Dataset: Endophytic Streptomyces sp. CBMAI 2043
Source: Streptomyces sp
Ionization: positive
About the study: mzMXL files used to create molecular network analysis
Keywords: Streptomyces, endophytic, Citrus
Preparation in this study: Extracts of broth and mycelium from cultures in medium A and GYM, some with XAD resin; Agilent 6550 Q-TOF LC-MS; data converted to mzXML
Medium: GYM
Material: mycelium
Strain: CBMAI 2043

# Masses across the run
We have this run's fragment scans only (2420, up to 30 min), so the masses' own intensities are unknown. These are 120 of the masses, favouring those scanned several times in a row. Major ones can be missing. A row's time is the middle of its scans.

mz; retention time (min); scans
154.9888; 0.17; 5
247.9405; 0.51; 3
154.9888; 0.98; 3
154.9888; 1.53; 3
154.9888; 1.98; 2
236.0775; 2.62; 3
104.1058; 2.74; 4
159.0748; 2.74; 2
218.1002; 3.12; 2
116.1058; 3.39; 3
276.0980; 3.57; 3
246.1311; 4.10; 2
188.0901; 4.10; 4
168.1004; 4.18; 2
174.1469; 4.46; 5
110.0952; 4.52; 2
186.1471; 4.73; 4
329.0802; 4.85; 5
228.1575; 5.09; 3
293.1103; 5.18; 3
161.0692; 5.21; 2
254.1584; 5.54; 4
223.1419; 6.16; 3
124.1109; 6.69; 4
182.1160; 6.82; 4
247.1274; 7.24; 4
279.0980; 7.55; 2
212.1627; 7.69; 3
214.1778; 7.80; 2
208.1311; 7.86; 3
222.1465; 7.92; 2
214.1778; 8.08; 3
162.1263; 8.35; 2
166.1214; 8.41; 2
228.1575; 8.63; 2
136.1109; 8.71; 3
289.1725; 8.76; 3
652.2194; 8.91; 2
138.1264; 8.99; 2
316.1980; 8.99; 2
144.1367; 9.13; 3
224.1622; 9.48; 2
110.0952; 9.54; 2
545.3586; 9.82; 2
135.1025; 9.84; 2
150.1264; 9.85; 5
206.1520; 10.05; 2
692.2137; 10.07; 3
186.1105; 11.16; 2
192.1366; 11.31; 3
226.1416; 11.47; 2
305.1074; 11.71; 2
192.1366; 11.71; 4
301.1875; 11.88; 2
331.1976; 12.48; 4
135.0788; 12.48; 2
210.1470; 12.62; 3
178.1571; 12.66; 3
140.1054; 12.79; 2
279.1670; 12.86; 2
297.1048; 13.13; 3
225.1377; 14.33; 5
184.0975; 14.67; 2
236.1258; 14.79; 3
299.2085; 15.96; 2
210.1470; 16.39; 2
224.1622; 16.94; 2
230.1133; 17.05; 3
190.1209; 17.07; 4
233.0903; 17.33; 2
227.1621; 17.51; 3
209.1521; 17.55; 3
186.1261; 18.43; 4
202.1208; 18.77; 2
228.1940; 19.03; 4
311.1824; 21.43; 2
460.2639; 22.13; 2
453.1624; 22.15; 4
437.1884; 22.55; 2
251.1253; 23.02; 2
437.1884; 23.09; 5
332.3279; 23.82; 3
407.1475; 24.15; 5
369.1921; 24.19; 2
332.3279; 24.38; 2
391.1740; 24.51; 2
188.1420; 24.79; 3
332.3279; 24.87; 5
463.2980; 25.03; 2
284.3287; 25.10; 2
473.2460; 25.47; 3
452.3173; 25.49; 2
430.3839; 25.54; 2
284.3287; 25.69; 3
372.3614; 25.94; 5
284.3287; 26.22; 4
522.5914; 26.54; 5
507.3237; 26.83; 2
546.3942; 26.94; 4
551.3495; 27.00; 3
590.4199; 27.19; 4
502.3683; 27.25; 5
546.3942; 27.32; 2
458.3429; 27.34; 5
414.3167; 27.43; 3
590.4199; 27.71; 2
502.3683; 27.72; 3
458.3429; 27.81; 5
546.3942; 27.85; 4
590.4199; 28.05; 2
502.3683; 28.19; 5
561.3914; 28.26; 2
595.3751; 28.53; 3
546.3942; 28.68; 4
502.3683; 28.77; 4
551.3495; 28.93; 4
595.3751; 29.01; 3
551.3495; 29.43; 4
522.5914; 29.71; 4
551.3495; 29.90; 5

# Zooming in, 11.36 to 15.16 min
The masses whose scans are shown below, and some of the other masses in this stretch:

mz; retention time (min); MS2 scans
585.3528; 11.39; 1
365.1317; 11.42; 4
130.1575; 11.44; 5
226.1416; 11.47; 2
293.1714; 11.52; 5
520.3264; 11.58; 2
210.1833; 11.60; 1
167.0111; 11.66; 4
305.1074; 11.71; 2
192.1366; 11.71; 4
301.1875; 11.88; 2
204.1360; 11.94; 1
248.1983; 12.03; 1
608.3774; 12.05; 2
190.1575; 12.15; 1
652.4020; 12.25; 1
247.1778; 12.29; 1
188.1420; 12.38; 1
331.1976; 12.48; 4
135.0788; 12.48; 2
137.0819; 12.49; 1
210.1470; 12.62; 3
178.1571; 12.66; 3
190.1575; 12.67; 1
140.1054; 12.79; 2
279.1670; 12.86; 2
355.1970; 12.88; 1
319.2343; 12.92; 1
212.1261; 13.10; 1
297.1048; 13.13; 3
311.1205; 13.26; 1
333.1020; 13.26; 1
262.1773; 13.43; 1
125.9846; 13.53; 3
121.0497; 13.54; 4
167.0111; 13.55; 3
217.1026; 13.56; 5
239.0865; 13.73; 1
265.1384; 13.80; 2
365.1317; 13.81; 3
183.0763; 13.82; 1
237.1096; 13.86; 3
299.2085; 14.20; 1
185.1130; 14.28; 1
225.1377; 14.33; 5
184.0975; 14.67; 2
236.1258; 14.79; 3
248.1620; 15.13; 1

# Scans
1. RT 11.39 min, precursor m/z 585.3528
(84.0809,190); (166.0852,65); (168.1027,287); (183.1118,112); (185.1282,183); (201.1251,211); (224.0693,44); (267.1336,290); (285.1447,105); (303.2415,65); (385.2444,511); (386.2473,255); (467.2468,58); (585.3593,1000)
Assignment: Tentatively dehydroxynocardamine, O=C1CCC(O)=NCCCCCN=C(O)CCC(O)=NCCCCCN(O)C(=O)CCC(O)=NCCCCCN1O (C27H48N6O8, [M+H]+). Likely class: Macrolactams.
Peaks: 84.0809 = C5H10N+; 166.0852 = C7H10N4O+•; 168.1027 = C9H14NO2+; 183.1118 = C7H13N5O+•; 185.1282 = C9H17N2O2+; 201.1251 = C12H15N3+•; 267.1336 = C13H19N2O4+; 385.2444 = C18H33N4O5+; 585.3593 = C27H49N6O8+ precursor
Chance of each structure for C27H48N6O8 [M+H]+: dehydroxynocardamine, O=C1CCC(O)=NCCCCCN=C(O)CCC(O)=NCCCCCN(O)C(=O)CCC(O)=NCCCCCN1O: 0.57; O=C1CCC(=O)NCCCCCN(O)C(=O)CCC(=O)NCCCCCNC(=O)CCC(=O)N(O)CCCCCN1 (in silico): 0.05; something else: 0.38

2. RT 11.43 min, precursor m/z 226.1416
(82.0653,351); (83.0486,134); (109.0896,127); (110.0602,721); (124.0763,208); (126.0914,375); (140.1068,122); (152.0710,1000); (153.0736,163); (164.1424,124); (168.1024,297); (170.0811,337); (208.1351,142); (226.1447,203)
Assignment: C12H20NO3+; most likely C12H19NO3 as [M+H]+. No structure assigned.
Peaks: 82.0653 = C5H8N+; 83.0486 = C5H7O+; 110.0602 = C6H8NO+; 124.0763 = C7H10NO+; 126.0914 = C7H12NO+; 140.1068 = C8H14NO+ loss of C4H6O2; 152.0710 = C8H10NO2+ loss of C4H10O; 168.1024 = C9H14NO2+ loss of C3H6O; 170.0811 = C8H12NO3+ loss of C4H8; 226.1447 = C12H20NO3+ precursor

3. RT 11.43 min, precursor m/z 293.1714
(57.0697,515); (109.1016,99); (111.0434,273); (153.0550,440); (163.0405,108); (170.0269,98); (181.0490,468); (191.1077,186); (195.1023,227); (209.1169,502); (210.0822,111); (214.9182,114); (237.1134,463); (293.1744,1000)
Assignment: Ion formula probably C17H25O4+. This scan alone may not settle the call.
Peaks: 57.0697 = C4H9+; 109.1016 = C8H13+; 111.0434 = C6H7O2+; 153.0550 = C8H9O3+; 181.0490 = C9H9O4+; 191.1077 = C12H15O2+; 195.1023 = C11H15O3+ loss of C6H10O; 209.1169 = C12H17O3+ loss of C5H8O; 237.1134 = C13H17O4+ loss of C4H8; 293.1744 = C17H25O4+ precursor

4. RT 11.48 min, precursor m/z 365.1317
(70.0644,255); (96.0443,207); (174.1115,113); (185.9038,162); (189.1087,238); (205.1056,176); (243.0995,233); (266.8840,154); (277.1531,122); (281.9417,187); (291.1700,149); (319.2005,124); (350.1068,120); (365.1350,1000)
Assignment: Small ions: 70.0644 C4H8N+. Possible markers: 70.0644 (proline immonium).

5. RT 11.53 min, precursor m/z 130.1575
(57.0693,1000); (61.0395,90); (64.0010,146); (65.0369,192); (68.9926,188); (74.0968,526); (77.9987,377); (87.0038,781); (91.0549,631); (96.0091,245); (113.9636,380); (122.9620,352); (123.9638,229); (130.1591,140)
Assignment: Ion formula probably C8H20N+. Much of the strong signal is not assigned to this ion.

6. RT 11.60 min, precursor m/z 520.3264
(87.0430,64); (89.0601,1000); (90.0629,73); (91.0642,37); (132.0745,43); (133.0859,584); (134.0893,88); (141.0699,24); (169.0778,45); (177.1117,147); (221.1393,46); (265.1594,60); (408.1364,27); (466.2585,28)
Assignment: [M+NH4]+ of C22H46O12: undecaethylene glycol, OCCOCCOCCOCCOCCOCCOCCOCCOCCOCCOCCO. Likely class: Organooxygen compounds.
Peaks: 89.0601 = C4H9O2+; 133.0859 = C6H13O3+; 177.1117 = C8H17O4+; 221.1393 = C10H21O5+; 265.1594 = C19H21O+
Chance of each structure for C22H46O12 [M+NH4]+: undecaethylene glycol, OCCOCCOCCOCCOCCOCCOCCOCCOCCOCCOCCO: 0.94; something else: 0.06

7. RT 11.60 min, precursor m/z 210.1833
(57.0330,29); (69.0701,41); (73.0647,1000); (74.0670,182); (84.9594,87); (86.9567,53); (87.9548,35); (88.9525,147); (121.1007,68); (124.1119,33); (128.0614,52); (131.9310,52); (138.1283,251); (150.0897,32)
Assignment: Ion formula C13H24NO+; adduct and structure open.
Peaks: 69.0701 = C5H9+; 73.0647 = C4H9O+; 121.1007 = C9H13+ loss of C4H11NO; 138.1283 = C9H16N+ loss of C4H8O
Chance of each structure for C13H23NO [M+H]+: CCC(C)(O)N=C1CC2CCC1C2(C)C: 0.14; CCC1=CCCC(C)C1=NC(C)COC: 0.03; something else: 0.83

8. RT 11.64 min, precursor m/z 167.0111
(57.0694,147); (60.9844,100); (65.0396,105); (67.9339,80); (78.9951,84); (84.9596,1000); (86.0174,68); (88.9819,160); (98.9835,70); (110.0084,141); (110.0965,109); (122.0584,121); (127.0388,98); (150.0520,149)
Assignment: No annotation.

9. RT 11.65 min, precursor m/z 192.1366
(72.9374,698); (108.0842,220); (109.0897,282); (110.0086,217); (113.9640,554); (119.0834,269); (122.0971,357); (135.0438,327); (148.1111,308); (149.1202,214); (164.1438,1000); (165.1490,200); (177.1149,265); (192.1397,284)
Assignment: Ion formula C12H18NO+; adduct and structure open. This scan alone may not settle the call. Much of the strong signal is not assigned to this ion.

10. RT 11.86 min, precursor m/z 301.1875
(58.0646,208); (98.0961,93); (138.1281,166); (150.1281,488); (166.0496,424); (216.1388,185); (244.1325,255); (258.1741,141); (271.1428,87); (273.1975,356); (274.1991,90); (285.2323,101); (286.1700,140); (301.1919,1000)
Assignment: C18H25N2O2+; most likely C18H24N2O2 as [M+H]+. No structure assigned.
Peaks: 58.0646 = C3H8N+; 98.0961 = C6H12N+; 138.1281 = C9H16N+; 150.1281 = C10H16N+; 216.1388 = C14H18NO+ loss of C4H7NO; 244.1325 = C15H18NO2+ loss of C3H7N; 258.1741 = C16H22N2O+•; 273.1975 = C17H25N2O+ loss of CO; 301.1919 = C18H25N2O2+ precursor

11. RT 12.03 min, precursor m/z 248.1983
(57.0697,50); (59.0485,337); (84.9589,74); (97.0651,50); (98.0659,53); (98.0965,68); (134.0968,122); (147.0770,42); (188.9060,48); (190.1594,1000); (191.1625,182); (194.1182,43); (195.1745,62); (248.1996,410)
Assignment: C16H26NO+; most likely C16H25NO as [M+H]+. No structure assigned.
Peaks: 57.0697 = C4H9+; 59.0485 = C3H7O+; 97.0651 = C6H9O+; 98.0965 = C6H12N+; 134.0968 = C9H12N+; 190.1594 = C13H20N+ loss of C3H6O; 195.1745 = C13H23O+ loss of C3H3N; 248.1996 = C16H26NO+ precursor

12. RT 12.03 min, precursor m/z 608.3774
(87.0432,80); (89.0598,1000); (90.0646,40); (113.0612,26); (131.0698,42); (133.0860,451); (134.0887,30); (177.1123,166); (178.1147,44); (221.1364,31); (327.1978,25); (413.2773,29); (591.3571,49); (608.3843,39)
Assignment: [M+NH4]+ of C26H54O14: HO-PEG13-OH, OCCOCCOCCOCCOCCOCCOCCOCCOCCOCCOCCOCCOCCO. Likely class: Organooxygen compounds.
Peaks: 87.0432 = C4H7O2+; 89.0598 = C4H9O2+; 131.0698 = C6H11O3+; 133.0860 = C6H13O3+; 177.1123 = C8H17O4+; 591.3571 = C26H55O14+ loss of NH3; 608.3843 = C26H58NO14+ precursor
Chance of each structure for C26H54O14 [M+NH4]+: HO-PEG13-OH, OCCOCCOCCOCCOCCOCCOCCOCCOCCOCCOCCOCCOCCO: 0.96; something else: 0.04

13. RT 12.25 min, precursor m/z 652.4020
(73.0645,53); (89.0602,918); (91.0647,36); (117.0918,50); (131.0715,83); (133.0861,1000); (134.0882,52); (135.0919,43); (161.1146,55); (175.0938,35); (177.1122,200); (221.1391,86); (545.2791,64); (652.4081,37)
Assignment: Likely HO-PEG14-OH, OCCOCCOCCOCCOCCOCCOCCOCCOCCOCCOCCOCCOCCOCCO (C28H58O15, [M+NH4]+). Likely class: Organooxygen compounds.
Peaks: 73.0645 = C4H9O+; 89.0602 = C4H9O2+; 117.0918 = C6H13O2+; 133.0861 = C6H13O3+; 177.1122 = C8H17O4+; 221.1391 = C10H21O5+; 652.4081 = C28H62NO15+ precursor
Chance of each structure for C28H58O15 [M+NH4]+: HO-PEG14-OH, OCCOCCOCCOCCOCCOCCOCCOCCOCCOCCOCCOCCOCCOCCO: 0.83; something else: 0.17

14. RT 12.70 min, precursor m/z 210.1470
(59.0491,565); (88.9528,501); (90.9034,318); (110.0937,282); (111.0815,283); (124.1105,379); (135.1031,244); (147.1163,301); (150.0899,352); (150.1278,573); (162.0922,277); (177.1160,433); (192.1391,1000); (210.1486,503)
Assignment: C12H20NO2+; most likely C12H19NO2 as [M+H]+. No structure assigned.
Peaks: 59.0491 = C3H7O+; 111.0815 = C7H11O+ loss of C5H9NO; 147.1163 = C11H15+ loss of CH5NO2; 150.1278 = C10H16N+ loss of C2H4O2; 162.0922 = C10H12NO+; 192.1391 = C12H18NO+ loss of H2O; 210.1486 = C12H20NO2+ precursor

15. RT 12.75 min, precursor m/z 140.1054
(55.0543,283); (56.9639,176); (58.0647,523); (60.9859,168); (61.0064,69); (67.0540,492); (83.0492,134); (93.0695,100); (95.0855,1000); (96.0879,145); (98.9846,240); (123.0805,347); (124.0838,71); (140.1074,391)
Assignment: C8H14NO+; most likely C8H13NO as [M+H]+. No structure assigned.
Peaks: 55.0543 = C4H7+ loss of C4H7NO; 58.0647 = C3H8N+ loss of C5H6O; 67.0540 = C5H7+ loss of C3H7NO; 83.0492 = C5H7O+ loss of C3H7N; 93.0695 = C7H9+ loss of CH5NO; 95.0855 = C7H11+ loss of CH3NO; 123.0805 = C8H11O+ loss of NH3; 140.1074 = C8H14NO+ precursor

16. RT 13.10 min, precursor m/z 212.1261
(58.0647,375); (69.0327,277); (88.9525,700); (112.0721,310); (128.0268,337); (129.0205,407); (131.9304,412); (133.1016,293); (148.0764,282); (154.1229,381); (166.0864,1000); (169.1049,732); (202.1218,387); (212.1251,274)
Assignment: Ion formula C11H18NO3+; adduct and structure open. Much of the strong signal is not assigned to this ion.

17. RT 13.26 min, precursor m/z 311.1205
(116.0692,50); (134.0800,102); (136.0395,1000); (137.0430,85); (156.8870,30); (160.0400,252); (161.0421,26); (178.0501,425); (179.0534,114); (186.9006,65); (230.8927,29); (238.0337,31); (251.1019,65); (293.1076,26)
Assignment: C14H19N2O6+; most likely C14H18N2O6 as [M+H]+. No structure assigned.
Peaks: 136.0395 = C7H6NO2+; 160.0400 = C9H6NO2+; 178.0501 = C9H8NO3+; 251.1019 = C12H15N2O4+ loss of C2H4O2
Chance of each structure for C14H18N2O6 [M+H]+: COC(=O)C(NC(=O)c1cccc(NC(C)=O)c1O)C(C)O (in silico): 0.14; something else: 0.86

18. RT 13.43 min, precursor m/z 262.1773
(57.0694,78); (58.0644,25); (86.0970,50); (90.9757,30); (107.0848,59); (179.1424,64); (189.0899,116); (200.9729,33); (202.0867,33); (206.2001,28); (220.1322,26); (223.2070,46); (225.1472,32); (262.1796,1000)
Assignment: Ion formula probably C16H24NO2+.

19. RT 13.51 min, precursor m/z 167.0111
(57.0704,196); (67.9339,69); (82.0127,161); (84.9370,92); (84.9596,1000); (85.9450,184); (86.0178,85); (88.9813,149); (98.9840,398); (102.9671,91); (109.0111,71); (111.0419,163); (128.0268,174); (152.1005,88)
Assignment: Unassigned.

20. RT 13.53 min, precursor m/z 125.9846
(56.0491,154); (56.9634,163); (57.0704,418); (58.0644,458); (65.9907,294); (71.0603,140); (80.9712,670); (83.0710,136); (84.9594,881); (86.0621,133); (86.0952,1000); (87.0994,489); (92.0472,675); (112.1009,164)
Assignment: No confident match or formula.

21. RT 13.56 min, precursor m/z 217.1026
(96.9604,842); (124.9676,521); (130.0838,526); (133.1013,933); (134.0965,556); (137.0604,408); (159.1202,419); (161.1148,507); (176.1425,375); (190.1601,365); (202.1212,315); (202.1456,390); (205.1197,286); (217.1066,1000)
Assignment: Small ions: 133.1013 C10H13+.

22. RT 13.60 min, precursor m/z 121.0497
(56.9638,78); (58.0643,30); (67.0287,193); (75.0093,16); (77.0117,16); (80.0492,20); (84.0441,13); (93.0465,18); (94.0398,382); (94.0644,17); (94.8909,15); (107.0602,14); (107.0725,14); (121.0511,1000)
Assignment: C5H5N4+; most likely C5H4N4 as [M+H]+. No structure assigned. This spectrum alone may not be enough to confirm it.
Peaks: 67.0287 = C3H3N2+ loss of C2H2N2; 94.0398 = C4H4N3+ loss of HCN; 121.0511 = C5H5N4+ precursor
Chance of each structure for C5H4N4 [M+H]+: Purine, c1ncc2nc[nH]c2n1: 0.51; something else: 0.49

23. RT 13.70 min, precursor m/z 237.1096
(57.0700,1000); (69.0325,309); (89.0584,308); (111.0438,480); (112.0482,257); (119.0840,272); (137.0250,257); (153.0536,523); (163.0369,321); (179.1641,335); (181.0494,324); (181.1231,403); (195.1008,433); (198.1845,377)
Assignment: Ion formula C13H17O4+; adduct and structure open.

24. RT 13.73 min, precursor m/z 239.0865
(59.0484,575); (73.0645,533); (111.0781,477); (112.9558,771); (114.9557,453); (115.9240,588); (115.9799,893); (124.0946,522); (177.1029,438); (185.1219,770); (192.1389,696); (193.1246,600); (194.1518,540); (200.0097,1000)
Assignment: Small ions: 59.0484 C3H7O+.

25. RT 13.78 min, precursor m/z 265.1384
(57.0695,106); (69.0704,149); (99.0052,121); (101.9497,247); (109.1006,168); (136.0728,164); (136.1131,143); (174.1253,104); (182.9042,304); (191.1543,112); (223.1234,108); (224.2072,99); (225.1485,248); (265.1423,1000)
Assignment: Ion formula probably C13H22NaO4+. This scan alone may not settle the call.

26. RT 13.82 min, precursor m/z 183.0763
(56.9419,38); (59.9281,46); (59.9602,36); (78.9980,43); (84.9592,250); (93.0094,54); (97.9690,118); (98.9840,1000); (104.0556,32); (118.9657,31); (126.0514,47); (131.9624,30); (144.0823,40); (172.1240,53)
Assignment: Tentatively Triethyl phosphate, CCOP(=O)(OCC)OCC (C6H15O4P, [M+H]+). This spectrum alone may not be enough to confirm it.
Peaks: 98.9840 = H4O4P+ loss of C6H12
Chance of each structure for C6H15O4P [M+H]+: Triethyl phosphate, CCOP(=O)(OCC)OCC: 0.54; something else: 0.46

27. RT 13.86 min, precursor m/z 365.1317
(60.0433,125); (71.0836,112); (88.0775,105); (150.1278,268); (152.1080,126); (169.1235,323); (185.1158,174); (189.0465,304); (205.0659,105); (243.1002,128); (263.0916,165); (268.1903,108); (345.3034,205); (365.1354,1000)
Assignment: Small ions: 150.1278 C10H16N+.

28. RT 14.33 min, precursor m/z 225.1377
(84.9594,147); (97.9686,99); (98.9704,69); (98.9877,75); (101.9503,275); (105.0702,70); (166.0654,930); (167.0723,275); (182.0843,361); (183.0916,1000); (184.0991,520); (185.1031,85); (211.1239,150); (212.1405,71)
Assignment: Ion formula probably C15H17N2+. This spectrum alone may not be enough to confirm it.
Peaks: 105.0702 = C8H9+; 166.0654 = C12H8N+ loss of C3H9N; 167.0723 = C12H9N+•; 182.0843 = C12H10N2+•; 183.0916 = C12H11N2+ loss of C3H6; 184.0991 = C12H12N2+•; 211.1239 = C14H15N2+ loss of CH2

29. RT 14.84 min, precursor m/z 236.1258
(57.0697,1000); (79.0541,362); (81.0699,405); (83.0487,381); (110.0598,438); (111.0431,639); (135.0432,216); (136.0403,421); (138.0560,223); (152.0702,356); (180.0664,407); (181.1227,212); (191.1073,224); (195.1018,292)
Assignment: C13H18NO3+; most likely C13H17NO3 as [M+H]+. No structure assigned.
Peaks: 57.0697 = C4H9+; 79.0541 = C6H7+; 81.0699 = C6H9+; 83.0487 = C5H7O+; 110.0598 = C6H8NO+; 135.0432 = C8H7O2+; 136.0403 = C7H6NO2+; 138.0560 = C7H8NO2+ loss of C6H10O; 152.0702 = C8H10NO2+ loss of C5H8O; 180.0664 = C9H10NO3+ loss of C4H8; 181.1227 = C11H17O2+ loss of C2HNO; 191.1073 = C12H15O2+ loss of CH3NO; 195.1018 = C11H15O3+ loss of C2H3N

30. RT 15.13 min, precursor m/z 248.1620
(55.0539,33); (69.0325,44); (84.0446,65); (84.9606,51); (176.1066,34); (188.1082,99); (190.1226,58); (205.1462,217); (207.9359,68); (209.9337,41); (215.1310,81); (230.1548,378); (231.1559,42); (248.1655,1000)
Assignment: C15H22NO2+; most likely C15H21NO2 as [M+H]+. No structure assigned.
Peaks: 55.0539 = C4H7+; 69.0325 = C4H5O+; 84.0446 = C4H6NO+; 176.1066 = C11H14NO+ loss of C4H8O; 190.1226 = C12H16NO+ loss of C3H6O; 205.1462 = C13H19NO+•; 215.1310 = C14H17NO+•; 230.1548 = C15H20NO+ loss of H2O; 248.1655 = C15H22NO2+ precursor

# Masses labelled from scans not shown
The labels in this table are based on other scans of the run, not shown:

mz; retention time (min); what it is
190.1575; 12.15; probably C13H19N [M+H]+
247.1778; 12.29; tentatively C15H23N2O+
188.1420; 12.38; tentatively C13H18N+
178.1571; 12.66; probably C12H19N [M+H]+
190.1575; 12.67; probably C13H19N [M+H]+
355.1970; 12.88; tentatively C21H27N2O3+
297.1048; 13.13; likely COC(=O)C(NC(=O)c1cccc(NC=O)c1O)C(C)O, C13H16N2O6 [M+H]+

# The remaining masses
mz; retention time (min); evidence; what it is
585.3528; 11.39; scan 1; tentatively dehydroxynocardamine, C27H48N6O8 [M+H]+
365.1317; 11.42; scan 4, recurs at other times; not assigned (perhaps background, or a peak's tail)
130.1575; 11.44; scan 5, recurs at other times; tentatively C8H20N+ (the spectrum may be mixed) (perhaps background, or a peak's tail)
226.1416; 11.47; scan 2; probably C12H19NO3 [M+H]+
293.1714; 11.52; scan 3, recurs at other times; tentatively C17H25O4+ (perhaps background, or a peak's tail)
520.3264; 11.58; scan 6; undecaethylene glycol, C22H46O12 [M+NH4]+, usually a lab contaminant
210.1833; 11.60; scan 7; C13H24NO+
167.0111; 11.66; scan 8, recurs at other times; not assigned (perhaps background, or a peak's tail)
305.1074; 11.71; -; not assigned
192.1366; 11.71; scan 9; probably C12H18NO+ (the spectrum may be mixed)
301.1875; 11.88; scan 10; probably C18H24N2O2 [M+H]+
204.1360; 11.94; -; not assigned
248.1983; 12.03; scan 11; probably C16H25NO [M+H]+
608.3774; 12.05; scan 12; HO-PEG13-OH, C26H54O14 [M+NH4]+, usually a lab contaminant
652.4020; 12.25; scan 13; likely HO-PEG14-OH, C28H58O15 [M+NH4]+, usually a lab contaminant
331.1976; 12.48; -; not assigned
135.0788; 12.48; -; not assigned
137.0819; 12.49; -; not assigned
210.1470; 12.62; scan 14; probably C12H19NO2 [M+H]+
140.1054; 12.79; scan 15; probably C8H13NO [M+H]+
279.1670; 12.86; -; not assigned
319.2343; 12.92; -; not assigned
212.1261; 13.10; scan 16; probably C11H18NO3+ (the spectrum may be mixed)
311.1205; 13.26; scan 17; probably C14H18N2O6 [M+H]+
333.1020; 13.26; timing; probably [M+Na]+ of the molecule that gives 311.1205 (C14H18N2O6)
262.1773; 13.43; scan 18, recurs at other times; tentatively C16H24NO2+ (perhaps background, or a peak's tail)
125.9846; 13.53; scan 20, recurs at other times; not assigned (perhaps background, or a peak's tail)
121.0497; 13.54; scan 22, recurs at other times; probably C5H4N4 [M+H]+ (perhaps background, or a peak's tail)
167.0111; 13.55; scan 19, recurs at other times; not assigned (perhaps background, or a peak's tail)
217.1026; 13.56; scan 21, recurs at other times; not assigned (perhaps background, or a peak's tail)
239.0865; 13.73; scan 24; not assigned
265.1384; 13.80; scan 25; tentatively C13H22NaO4+
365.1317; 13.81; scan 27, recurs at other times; not assigned (perhaps background, or a peak's tail)
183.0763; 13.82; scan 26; tentatively Triethyl phosphate, C6H15O4P [M+H]+, usually a lab contaminant
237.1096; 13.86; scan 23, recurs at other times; probably C13H17O4+ (perhaps background, or a peak's tail)
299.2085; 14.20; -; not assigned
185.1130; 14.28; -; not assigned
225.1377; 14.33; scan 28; tentatively C15H17N2+
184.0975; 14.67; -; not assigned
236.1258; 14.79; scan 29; probably C13H17NO3 [M+H]+
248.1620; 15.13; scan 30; probably C15H21NO2 [M+H]+

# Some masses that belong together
- At 13.26 min, 2 masses probably come from one molecule, C14H18N2O6: 311.1205 [M+H]+ and 333.1020 [M+Na]+.